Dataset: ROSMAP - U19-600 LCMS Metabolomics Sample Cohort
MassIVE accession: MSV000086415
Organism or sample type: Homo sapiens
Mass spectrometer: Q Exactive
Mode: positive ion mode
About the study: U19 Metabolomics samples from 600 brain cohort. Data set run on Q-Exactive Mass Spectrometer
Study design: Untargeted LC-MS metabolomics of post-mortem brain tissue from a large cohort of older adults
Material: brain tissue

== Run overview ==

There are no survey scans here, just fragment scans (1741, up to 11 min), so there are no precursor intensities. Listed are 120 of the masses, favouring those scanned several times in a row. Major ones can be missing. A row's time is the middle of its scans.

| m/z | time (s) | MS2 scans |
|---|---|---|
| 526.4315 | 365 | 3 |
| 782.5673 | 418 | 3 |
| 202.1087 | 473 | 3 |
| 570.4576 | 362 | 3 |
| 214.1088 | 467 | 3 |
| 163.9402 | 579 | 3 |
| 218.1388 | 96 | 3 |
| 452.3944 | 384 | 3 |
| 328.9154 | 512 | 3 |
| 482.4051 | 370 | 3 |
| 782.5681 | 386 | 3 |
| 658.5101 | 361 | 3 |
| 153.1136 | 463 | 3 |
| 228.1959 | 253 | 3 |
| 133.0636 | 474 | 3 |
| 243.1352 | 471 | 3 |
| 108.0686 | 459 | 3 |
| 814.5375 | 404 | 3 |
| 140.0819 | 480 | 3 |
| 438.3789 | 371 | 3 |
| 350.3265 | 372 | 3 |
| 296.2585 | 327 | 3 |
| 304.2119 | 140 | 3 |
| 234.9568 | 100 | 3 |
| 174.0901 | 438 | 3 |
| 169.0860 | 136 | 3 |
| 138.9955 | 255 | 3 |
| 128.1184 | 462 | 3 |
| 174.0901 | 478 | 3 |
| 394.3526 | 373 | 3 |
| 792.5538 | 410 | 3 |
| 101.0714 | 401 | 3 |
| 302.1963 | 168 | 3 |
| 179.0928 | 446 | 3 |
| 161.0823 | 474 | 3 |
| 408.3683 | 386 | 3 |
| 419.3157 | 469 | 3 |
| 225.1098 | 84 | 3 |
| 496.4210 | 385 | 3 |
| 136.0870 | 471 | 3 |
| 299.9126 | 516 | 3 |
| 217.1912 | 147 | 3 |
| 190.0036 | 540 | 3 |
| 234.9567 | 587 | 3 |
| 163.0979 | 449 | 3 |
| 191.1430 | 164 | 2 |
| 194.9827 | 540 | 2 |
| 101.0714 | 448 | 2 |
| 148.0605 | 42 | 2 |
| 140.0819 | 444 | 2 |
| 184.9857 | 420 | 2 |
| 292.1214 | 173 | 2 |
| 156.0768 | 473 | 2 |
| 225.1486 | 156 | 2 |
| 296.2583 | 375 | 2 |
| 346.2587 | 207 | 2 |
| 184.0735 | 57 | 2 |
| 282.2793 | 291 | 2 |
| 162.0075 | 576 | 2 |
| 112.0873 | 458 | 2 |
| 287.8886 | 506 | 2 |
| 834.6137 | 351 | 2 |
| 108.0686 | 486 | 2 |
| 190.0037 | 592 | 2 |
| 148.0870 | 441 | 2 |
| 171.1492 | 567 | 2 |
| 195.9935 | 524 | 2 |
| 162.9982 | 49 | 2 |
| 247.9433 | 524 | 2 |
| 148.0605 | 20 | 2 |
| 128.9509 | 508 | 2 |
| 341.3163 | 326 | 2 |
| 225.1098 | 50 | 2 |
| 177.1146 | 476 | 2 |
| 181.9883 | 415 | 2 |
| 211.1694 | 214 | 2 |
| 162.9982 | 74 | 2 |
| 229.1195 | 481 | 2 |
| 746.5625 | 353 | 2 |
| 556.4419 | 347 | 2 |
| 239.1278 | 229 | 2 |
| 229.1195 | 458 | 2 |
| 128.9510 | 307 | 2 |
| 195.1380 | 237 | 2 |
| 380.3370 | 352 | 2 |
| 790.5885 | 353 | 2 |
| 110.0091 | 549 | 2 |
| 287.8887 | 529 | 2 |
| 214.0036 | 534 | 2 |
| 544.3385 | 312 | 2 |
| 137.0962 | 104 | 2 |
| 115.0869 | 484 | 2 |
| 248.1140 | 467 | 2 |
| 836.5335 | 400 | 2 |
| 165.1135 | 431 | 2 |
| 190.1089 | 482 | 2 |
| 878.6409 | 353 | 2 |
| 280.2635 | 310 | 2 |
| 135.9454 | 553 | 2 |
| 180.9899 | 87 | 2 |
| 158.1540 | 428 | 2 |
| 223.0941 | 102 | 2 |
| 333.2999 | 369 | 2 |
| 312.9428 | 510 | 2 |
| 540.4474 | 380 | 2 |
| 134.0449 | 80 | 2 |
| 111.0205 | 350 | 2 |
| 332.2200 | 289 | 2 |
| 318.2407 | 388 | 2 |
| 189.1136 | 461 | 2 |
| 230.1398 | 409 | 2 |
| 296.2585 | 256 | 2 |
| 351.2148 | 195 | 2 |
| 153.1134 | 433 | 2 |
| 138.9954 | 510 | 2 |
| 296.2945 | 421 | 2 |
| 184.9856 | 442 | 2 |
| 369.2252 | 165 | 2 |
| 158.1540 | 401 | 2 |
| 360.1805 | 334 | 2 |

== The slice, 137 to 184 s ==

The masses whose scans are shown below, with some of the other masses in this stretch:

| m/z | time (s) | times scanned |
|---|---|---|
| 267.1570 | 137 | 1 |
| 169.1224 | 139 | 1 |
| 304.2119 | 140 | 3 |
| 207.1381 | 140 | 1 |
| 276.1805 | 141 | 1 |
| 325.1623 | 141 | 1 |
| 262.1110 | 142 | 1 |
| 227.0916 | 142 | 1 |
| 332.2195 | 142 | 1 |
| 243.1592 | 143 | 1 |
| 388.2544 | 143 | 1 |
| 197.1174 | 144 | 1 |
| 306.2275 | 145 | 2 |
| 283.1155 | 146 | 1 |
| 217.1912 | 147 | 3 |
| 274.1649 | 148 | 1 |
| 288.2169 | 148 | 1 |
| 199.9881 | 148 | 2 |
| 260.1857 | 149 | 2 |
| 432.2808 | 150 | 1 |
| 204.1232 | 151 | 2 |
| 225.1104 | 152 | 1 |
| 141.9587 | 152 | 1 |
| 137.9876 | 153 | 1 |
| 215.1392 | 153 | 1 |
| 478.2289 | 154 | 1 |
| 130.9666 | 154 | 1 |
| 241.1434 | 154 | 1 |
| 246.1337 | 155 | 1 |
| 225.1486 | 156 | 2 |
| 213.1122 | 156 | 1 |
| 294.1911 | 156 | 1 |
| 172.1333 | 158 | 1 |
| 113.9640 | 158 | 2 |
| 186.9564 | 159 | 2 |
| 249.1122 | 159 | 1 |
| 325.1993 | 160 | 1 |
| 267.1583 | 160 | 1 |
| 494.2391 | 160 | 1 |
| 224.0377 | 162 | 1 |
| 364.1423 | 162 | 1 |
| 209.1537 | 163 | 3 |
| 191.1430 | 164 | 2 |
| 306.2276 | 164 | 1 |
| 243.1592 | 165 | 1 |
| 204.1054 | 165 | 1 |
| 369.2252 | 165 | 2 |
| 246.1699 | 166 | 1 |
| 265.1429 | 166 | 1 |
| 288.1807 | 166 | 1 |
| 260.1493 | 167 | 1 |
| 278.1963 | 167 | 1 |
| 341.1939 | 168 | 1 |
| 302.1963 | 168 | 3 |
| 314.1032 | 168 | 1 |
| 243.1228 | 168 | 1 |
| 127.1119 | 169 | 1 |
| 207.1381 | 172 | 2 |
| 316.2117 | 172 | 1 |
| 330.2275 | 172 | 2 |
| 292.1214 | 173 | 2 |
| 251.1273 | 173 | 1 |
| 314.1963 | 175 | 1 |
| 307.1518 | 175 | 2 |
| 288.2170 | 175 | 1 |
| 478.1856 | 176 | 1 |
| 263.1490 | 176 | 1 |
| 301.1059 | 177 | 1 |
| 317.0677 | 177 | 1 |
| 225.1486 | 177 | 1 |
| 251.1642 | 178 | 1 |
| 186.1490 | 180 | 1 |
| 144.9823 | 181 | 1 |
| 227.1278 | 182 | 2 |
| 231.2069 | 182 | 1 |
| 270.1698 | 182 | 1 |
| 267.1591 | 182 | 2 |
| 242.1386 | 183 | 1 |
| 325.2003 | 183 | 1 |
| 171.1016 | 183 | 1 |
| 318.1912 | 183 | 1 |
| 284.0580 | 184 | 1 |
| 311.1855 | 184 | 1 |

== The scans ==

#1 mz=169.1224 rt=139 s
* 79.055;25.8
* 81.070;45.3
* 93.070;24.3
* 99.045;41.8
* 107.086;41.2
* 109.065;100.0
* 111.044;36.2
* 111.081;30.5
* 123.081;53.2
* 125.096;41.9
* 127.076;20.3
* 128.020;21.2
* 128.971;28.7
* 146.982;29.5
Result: Assigned product ions: 123.081 C8H11O+, 109.065 C7H9O+. Ion C10H17O2+, likely [M+H]+ of C10H16O2; structure open.
Candidates for C10H16O2 [M+H]+, with the chance of each: diosphenol, CC1=C(O)C(=O)C(C(C)C)CC1 7% | 2,4-Hexadienyl butyrate, CC=CC=CCOC(=O)CCC 4% | Jasmine lactone, CCC=CCC1CCCC(=O)O1 3% | prop-2-enyl hept-6-enoate, C=CCCCCC(=O)OCC=C 3% | none of these 83%

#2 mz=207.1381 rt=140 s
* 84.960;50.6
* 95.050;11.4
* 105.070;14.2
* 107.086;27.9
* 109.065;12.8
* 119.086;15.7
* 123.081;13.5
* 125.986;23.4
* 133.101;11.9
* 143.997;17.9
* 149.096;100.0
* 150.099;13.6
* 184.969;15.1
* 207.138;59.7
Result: Peaks explained: 149.096 C10H13O+, 107.086 C8H11+. Composition C13H19O2+; not identified further.

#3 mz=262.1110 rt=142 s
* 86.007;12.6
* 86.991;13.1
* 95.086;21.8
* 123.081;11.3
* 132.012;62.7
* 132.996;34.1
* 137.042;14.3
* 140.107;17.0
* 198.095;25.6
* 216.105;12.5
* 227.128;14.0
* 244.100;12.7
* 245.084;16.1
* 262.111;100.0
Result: Ion C11H20NO4S+, likely [M+H]+ of C11H19NO4S; structure open. Class: Carboxylic acids and derivatives.
Candidates for C11H19NO4S [M+H]+, with the chance of each: O=C(O)CCCCCCC1NC(C(=O)O)CS1 (in silico) 18% | none of these 82%

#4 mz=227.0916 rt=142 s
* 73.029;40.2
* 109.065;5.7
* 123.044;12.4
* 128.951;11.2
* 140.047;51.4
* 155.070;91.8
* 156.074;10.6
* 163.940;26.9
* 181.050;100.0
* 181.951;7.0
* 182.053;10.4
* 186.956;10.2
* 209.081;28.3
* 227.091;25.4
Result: Peaks explained: 209.081 C11H13O4+, 181.050 C9H9O4+, 155.070 C8H11O3+, 73.029 C3H5O2+. Ion C11H15O5+, likely [M+H]+ of C11H14O5; structure open.
Candidates for C11H14O5 [M+H]+, with the chance of each: COc1cc(C(=O)CCO)cc(OC)c1O 48% | none of these 52%

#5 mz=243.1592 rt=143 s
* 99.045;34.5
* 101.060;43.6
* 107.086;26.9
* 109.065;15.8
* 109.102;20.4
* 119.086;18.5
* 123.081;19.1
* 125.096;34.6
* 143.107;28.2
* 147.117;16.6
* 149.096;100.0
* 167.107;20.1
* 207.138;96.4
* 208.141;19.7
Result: Composition C13H23O4+; not identified further.

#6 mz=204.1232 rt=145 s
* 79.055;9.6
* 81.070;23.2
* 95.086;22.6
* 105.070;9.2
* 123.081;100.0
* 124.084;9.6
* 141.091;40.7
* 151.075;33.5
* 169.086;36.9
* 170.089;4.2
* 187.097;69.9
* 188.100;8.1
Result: Composition C9H18NO4+; not identified further.

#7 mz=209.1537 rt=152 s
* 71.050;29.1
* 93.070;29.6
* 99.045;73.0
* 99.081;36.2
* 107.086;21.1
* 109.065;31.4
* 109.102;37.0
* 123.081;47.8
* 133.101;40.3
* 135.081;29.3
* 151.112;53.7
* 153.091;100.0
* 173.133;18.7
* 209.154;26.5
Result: Fragments: 153.091 C9H13O2+, 151.112 C10H15O+, 99.045 C5H7O2+. Composition C13H21O2+; not identified further.

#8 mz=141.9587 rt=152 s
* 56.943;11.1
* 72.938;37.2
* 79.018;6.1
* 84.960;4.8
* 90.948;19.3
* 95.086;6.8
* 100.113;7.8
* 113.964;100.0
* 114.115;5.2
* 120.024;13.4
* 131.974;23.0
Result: Likely inorganic or metal-containing ion.

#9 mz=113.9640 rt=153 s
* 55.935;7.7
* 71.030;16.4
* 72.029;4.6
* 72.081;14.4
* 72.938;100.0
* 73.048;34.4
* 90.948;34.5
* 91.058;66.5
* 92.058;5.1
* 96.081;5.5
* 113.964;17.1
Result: Probably not a sample metabolite as such: iron adduct ion, FeC2H4NO+.

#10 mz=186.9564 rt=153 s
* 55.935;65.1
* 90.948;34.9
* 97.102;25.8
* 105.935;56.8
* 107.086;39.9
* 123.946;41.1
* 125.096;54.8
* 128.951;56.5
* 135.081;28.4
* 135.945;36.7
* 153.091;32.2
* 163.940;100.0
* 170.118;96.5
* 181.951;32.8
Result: Likely inorganic or metal-containing ion.

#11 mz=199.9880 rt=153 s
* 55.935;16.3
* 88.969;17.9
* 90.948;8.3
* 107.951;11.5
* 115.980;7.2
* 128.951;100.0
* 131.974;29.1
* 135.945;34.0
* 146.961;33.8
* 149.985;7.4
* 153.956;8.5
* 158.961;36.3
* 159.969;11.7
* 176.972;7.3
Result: Likely inorganic or metal-containing ion.

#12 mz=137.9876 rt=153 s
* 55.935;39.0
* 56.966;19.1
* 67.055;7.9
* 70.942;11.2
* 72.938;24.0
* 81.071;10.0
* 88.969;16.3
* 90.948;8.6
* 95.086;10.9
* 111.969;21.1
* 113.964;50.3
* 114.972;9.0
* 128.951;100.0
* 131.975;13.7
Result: Likely inorganic or metal-containing ion.

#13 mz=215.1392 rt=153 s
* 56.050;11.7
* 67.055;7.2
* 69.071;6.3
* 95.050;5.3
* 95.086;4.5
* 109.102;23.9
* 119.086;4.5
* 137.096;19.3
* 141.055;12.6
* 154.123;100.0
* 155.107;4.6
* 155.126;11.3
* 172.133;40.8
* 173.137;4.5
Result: Fragment formulas: 172.133 C9H18NO2+, 154.123 C9H16NO+, 109.102 C8H13+. Ion C10H19N2O3+, likely [M+H]+ of C10H18N2O3; structure open.
Candidates for C10H18N2O3 [M+H]+, with the chance of each: Dethiobiotin, CC1NC(=O)NC1CCCCCC(=O)O 34% | 2-[1-[(carbamoylamino)methyl]cyclohexyl]acetic acid, NC(=O)NCC1(CC(=O)O)CCCCC1 4% | none of these 62%

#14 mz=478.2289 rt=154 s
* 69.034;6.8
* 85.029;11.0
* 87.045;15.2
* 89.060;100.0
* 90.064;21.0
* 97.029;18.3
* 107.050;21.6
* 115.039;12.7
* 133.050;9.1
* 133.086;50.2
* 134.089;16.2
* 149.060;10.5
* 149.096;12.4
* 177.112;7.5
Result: Likely CC(CCc1ccc(O)cc1)OC1OC(COC2OCC(O)(CO)C2O)C(O)C(O)C1O or a close isomer (C21H32O11, [M+NH4]+).
Candidates for C21H32O11 [M+NH4]+, with the chance of each: CC(CCc1ccc(O)cc1)OC1OC(COC2OCC(O)(CO)C2O)C(O)C(O)C1O 21% | none of these 79%

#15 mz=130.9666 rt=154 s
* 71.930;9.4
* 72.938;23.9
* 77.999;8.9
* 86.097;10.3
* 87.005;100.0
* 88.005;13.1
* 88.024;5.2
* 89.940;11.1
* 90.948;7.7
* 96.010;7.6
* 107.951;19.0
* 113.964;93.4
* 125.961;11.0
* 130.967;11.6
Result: Probably not a sample metabolite as such: iron adduct ion, FeC2H5NO2+.

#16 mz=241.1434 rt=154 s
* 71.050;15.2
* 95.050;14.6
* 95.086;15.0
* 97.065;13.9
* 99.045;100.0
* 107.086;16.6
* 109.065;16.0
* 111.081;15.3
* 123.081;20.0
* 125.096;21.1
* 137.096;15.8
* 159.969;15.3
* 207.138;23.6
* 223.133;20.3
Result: Fragment formulas: 223.133 C13H19O3+, 125.096 C8H13O+, 123.081 C8H11O+, 99.045 C5H7O2+. Composition C13H21O4+; not identified further.

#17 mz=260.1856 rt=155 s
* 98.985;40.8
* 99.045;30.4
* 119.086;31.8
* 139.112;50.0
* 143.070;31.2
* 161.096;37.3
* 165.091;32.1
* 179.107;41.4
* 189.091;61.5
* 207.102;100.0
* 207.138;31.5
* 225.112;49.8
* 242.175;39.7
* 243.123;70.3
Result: Neutral losses: H2O to 242.175. Best ion formula, uncertain: C13H26NO4+.

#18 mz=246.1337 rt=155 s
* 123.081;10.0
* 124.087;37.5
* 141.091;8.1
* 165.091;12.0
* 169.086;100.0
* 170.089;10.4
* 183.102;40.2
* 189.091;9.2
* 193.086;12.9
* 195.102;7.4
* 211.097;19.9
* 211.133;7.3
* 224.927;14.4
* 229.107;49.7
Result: Peaks explained: 229.107 C11H17O5+, 211.097 C11H15O4+, 183.102 C10H15O3+, 169.086 C9H13O3+. Ion C11H20NO5+, likely [M+NH4]+ of C11H16O5; structure open.

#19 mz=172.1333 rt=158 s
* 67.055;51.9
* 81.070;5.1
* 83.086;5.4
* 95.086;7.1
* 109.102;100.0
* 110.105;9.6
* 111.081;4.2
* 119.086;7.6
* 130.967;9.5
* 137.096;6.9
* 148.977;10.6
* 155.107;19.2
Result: Ion C9H18NO2+, likely [M+NH4]+ of C9H14O2; structure open.

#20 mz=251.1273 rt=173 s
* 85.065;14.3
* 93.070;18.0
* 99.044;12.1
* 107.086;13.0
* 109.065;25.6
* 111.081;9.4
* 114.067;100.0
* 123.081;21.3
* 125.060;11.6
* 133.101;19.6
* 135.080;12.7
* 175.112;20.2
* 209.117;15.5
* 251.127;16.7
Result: Neutral losses: C2H2O to 209.117. Fragments: 175.112 C12H15O+, 133.101 C10H13+, 123.081 C8H11O+, 109.065 C7H9O+. Best ion formula, uncertain: C14H19O4+.

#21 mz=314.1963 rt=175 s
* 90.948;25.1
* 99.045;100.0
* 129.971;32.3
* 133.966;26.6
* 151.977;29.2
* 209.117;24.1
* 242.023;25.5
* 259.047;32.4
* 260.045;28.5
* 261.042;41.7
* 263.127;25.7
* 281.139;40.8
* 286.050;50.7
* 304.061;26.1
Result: Assigned ions: 209.117 C12H17O3+, 99.045 C5H7O2+. Best ion formula, uncertain: C16H28NO5+. Some main peaks are unassigned, so the spectrum may be mixed.

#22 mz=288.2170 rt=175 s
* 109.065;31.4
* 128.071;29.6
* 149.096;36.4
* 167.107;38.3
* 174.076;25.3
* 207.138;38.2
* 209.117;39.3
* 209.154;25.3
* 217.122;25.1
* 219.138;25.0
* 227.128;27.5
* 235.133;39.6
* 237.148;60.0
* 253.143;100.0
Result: Best ion formula, uncertain: C15H30NO4+.

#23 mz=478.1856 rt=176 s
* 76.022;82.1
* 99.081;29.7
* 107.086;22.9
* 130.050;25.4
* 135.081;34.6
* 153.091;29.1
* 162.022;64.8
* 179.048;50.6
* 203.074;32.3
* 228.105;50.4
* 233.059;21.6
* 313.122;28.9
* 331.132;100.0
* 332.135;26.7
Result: Ion C19H32N3O9S+, likely [M+H]+ of C19H31N3O9S; structure open.
Candidates for C19H31N3O9S [M+H]+, with the chance of each: CCCCCC(=O)C(CC(=O)O)SCC(NC(=O)CCC(N)C(=O)O)C(=O)NCC(=O)O (in silico) 5% | NC(CCC(=O)NC(CSC1CC(=O)OC1CCCCCO)C(=O)NCC(=O)O)C(=O)O (in silico) 4% | CCCCCC(=O)CC(SCC(NC(=O)CCC(N)C(=O)O)C(=O)NCC(=O)O)C(=O)O (in silico) 3% | none of these 88%

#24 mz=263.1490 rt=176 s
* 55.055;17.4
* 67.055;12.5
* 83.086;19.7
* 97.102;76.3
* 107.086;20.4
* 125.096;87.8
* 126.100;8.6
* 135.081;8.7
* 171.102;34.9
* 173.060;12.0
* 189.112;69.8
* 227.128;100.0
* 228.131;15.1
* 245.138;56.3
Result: Neutral losses: H2O to 245.138, 2 H2O to 227.128, C6H12O6 to 83.086. Assigned ions: 227.128 C12H19O4+, 125.096 C8H13O+. Probably MG 9:1;O2, C12H22O6, as [M+H]+.

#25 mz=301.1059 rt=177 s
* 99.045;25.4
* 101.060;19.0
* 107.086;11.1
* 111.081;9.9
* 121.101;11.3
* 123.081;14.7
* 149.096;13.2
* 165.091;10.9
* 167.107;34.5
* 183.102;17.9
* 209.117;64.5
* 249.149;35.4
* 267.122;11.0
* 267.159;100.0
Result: Elutes with scan 24, and the two masses fit one molecule, C12H22O6, as [M+H]+ there and [M+K]+ here. Going by this scan only: Small ions: 149.096 C10H13O+, 123.081 C8H11O+, 121.101 C9H13+, 101.060 C5H9O2+, 99.045 C5H7O2+. No formula scored well. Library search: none.

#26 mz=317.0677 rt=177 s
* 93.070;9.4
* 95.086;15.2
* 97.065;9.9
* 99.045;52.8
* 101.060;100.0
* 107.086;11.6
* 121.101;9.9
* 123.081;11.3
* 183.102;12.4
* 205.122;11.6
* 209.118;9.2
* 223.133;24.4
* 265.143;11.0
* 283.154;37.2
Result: Small ions: 123.081 C8H11O+, 107.086 C8H11+, 101.060 C5H9O2+, 99.045 C5H7O2+, 95.086 C7H11+. No formula scored well. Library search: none.

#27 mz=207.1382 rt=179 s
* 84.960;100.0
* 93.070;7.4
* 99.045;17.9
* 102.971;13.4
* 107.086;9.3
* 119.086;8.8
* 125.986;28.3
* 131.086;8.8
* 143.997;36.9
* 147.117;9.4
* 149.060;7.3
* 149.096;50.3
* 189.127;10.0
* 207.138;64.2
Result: Neutral losses: H2O to 189.127. Peaks explained: 149.096 C10H13O+, 99.045 C5H7O2+. Composition C13H19O2+; not identified further. Some main peaks are unassigned, so the spectrum may be mixed.

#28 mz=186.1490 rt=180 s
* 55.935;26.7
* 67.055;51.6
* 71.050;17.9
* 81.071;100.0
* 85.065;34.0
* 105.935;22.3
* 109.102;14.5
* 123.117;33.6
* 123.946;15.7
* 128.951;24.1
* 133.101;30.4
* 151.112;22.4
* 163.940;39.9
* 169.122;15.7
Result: Neutral losses: NH3 to 169.122, H2O + NH3 to 151.112. Ion C10H20NO2+, likely [M+NH4]+ of C10H16O2; structure open.

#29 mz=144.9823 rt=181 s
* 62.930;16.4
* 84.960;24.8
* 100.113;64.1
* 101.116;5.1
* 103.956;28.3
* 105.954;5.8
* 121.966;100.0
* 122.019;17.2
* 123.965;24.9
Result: Likely inorganic or metal-containing ion. A better scan would help confirm this.

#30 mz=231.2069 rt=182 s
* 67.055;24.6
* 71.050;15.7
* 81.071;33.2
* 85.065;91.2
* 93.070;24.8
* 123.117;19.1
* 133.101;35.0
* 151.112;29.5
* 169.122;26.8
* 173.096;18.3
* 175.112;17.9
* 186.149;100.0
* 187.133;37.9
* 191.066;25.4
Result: Neutral losses: C2H7N to 186.149. Small ions: 123.117 C9H15+, 85.065 C5H9O+. No formula scored well. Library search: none.

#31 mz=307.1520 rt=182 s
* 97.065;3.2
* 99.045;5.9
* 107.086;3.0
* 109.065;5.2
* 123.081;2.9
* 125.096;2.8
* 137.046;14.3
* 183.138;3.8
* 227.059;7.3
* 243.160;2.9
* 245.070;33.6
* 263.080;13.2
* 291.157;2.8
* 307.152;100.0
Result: Ion C15H24NaO5+, likely [M+Na]+ of C15H24O5; structure open.

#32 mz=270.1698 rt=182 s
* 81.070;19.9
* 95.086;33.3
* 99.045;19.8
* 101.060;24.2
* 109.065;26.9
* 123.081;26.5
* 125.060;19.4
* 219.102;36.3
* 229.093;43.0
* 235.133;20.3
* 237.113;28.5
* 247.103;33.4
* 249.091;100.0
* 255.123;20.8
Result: Neutral losses: H2O + NH3 to 235.133. Best ion formula, uncertain: C14H24NO4+.

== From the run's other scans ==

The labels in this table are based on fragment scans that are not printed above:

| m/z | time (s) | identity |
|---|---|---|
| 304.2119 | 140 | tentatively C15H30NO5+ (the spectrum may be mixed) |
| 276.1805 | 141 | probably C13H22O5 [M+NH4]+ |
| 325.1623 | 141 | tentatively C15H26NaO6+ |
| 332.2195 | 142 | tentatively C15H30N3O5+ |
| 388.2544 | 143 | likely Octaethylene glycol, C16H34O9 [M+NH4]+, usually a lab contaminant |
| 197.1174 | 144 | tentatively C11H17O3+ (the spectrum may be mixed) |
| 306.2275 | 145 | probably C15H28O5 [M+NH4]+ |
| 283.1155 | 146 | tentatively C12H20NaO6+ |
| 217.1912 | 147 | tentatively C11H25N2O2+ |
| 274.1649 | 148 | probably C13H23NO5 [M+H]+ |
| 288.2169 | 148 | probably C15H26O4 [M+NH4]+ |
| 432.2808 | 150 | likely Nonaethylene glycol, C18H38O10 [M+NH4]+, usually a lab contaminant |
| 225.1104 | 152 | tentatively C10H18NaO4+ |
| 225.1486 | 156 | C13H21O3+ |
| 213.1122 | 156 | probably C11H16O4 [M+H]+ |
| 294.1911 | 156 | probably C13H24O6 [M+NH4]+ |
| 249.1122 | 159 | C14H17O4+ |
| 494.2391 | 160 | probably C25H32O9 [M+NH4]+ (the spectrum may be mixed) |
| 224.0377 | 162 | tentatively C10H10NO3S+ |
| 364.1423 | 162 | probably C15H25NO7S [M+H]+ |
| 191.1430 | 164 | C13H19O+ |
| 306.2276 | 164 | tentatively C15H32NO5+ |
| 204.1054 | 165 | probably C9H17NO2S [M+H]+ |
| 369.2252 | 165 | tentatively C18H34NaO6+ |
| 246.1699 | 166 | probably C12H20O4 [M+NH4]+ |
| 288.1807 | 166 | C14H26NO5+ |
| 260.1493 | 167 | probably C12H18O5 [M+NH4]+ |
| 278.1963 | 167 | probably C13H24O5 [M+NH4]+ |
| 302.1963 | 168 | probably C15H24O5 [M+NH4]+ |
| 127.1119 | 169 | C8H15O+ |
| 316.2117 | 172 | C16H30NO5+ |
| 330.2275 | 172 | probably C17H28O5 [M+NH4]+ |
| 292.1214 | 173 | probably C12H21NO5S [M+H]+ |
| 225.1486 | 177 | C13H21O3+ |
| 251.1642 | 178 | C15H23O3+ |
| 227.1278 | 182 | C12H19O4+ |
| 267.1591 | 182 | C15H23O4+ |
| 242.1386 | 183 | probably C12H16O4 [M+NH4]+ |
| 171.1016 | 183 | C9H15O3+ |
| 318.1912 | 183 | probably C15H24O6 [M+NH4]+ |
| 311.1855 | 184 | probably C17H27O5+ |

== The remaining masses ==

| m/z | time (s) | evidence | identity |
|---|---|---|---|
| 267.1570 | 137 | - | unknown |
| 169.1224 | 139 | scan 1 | probably C10H16O2 [M+H]+ |
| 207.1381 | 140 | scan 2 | C13H19O2+ |
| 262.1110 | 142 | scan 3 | probably C11H19NO4S [M+H]+ |
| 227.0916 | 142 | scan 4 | probably C11H14O5 [M+H]+ |
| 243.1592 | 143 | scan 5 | C13H23O4+ |
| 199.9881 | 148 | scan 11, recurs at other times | probably an inorganic or metal-containing ion (perhaps background, or a peak's tail) |
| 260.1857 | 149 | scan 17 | tentatively C13H26NO4+ |
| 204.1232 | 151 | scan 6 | C9H18NO4+ |
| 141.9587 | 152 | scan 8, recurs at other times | probably an inorganic or metal-containing ion (perhaps background, or a peak's tail) |
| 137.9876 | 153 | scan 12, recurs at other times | probably an inorganic or metal-containing ion (perhaps background, or a peak's tail) |
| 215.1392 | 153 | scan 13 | probably C10H18N2O3 [M+H]+ |
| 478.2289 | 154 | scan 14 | likely CC(CCc1ccc(O)cc1)OC1OC(COC2OCC(O)(CO)C2O)C(O)C(O)C1O or an isomer, C21H32O11 [M+NH4]+ |
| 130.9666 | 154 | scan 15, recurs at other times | probably an iron adduct ion (perhaps background, or a peak's tail) |
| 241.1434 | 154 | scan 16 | C13H21O4+ |
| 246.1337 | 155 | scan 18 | probably C11H16O5 [M+NH4]+ |
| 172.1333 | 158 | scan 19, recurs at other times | probably C9H14O2 [M+NH4]+ (perhaps background, or a peak's tail) |
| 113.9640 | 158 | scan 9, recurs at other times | probably an iron adduct ion (perhaps background, or a peak's tail) |
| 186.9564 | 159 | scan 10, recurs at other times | probably an inorganic or metal-containing ion (perhaps background, or a peak's tail) |
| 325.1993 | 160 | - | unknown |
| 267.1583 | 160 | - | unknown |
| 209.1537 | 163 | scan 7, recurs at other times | C13H21O2+ (perhaps background, or a peak's tail) |
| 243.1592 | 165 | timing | probably [M+H-H2O]+ of the molecule that gives 278.1963 (C13H24O5) |
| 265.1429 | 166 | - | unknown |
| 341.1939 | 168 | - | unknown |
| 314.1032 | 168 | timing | probably [M+Na]+ of the molecule that gives 292.1214 (C12H21NO5S) |
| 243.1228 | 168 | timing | probably [M+H]+ of the molecule that gives 260.1493 (C12H18O5) |
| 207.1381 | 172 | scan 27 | probably C13H19O2+ (the spectrum may be mixed) |
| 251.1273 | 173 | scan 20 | tentatively C14H19O4+ |
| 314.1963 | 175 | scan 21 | tentatively C16H28NO5+ (the spectrum may be mixed) |
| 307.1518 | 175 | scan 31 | probably C15H24O5 [M+Na]+ |
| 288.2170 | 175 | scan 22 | tentatively C15H30NO4+ |
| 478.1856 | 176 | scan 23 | probably C19H31N3O9S [M+H]+ |
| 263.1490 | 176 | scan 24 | likely MG 9:1;O2, C12H22O6 [M+H]+ |
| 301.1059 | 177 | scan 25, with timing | probably [M+K]+ of the molecule that gives 263.1490 (likely MG 9:1;O2) |
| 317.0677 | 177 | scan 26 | unknown |
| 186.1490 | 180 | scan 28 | probably C10H16O2 [M+NH4]+ |
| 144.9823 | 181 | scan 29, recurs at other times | probably an inorganic or metal-containing ion (perhaps background, or a peak's tail) |
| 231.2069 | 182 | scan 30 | unknown |
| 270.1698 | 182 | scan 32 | tentatively C14H24NO4+ |
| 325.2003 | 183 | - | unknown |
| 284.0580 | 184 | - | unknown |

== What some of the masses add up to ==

- At 167 s, 2 masses probably come from one molecule, C12H18O5: 260.1493 [M+NH4]+ and 243.1228 [M+H]+.
- At 167 s, 2 masses probably come from one molecule, C13H24O5: 278.1963 [M+NH4]+ and 243.1592 [M+H-H2O]+.
- At 173 s, 2 masses probably come from one molecule, C12H21NO5S: 292.1214 [M+H]+ and 314.1032 [M+Na]+.
- At 176 s, 2 masses probably come from one molecule, likely MG 9:1;O2 (C12H22O6): 263.1490 [M+H]+ and 301.1059 [M+K]+.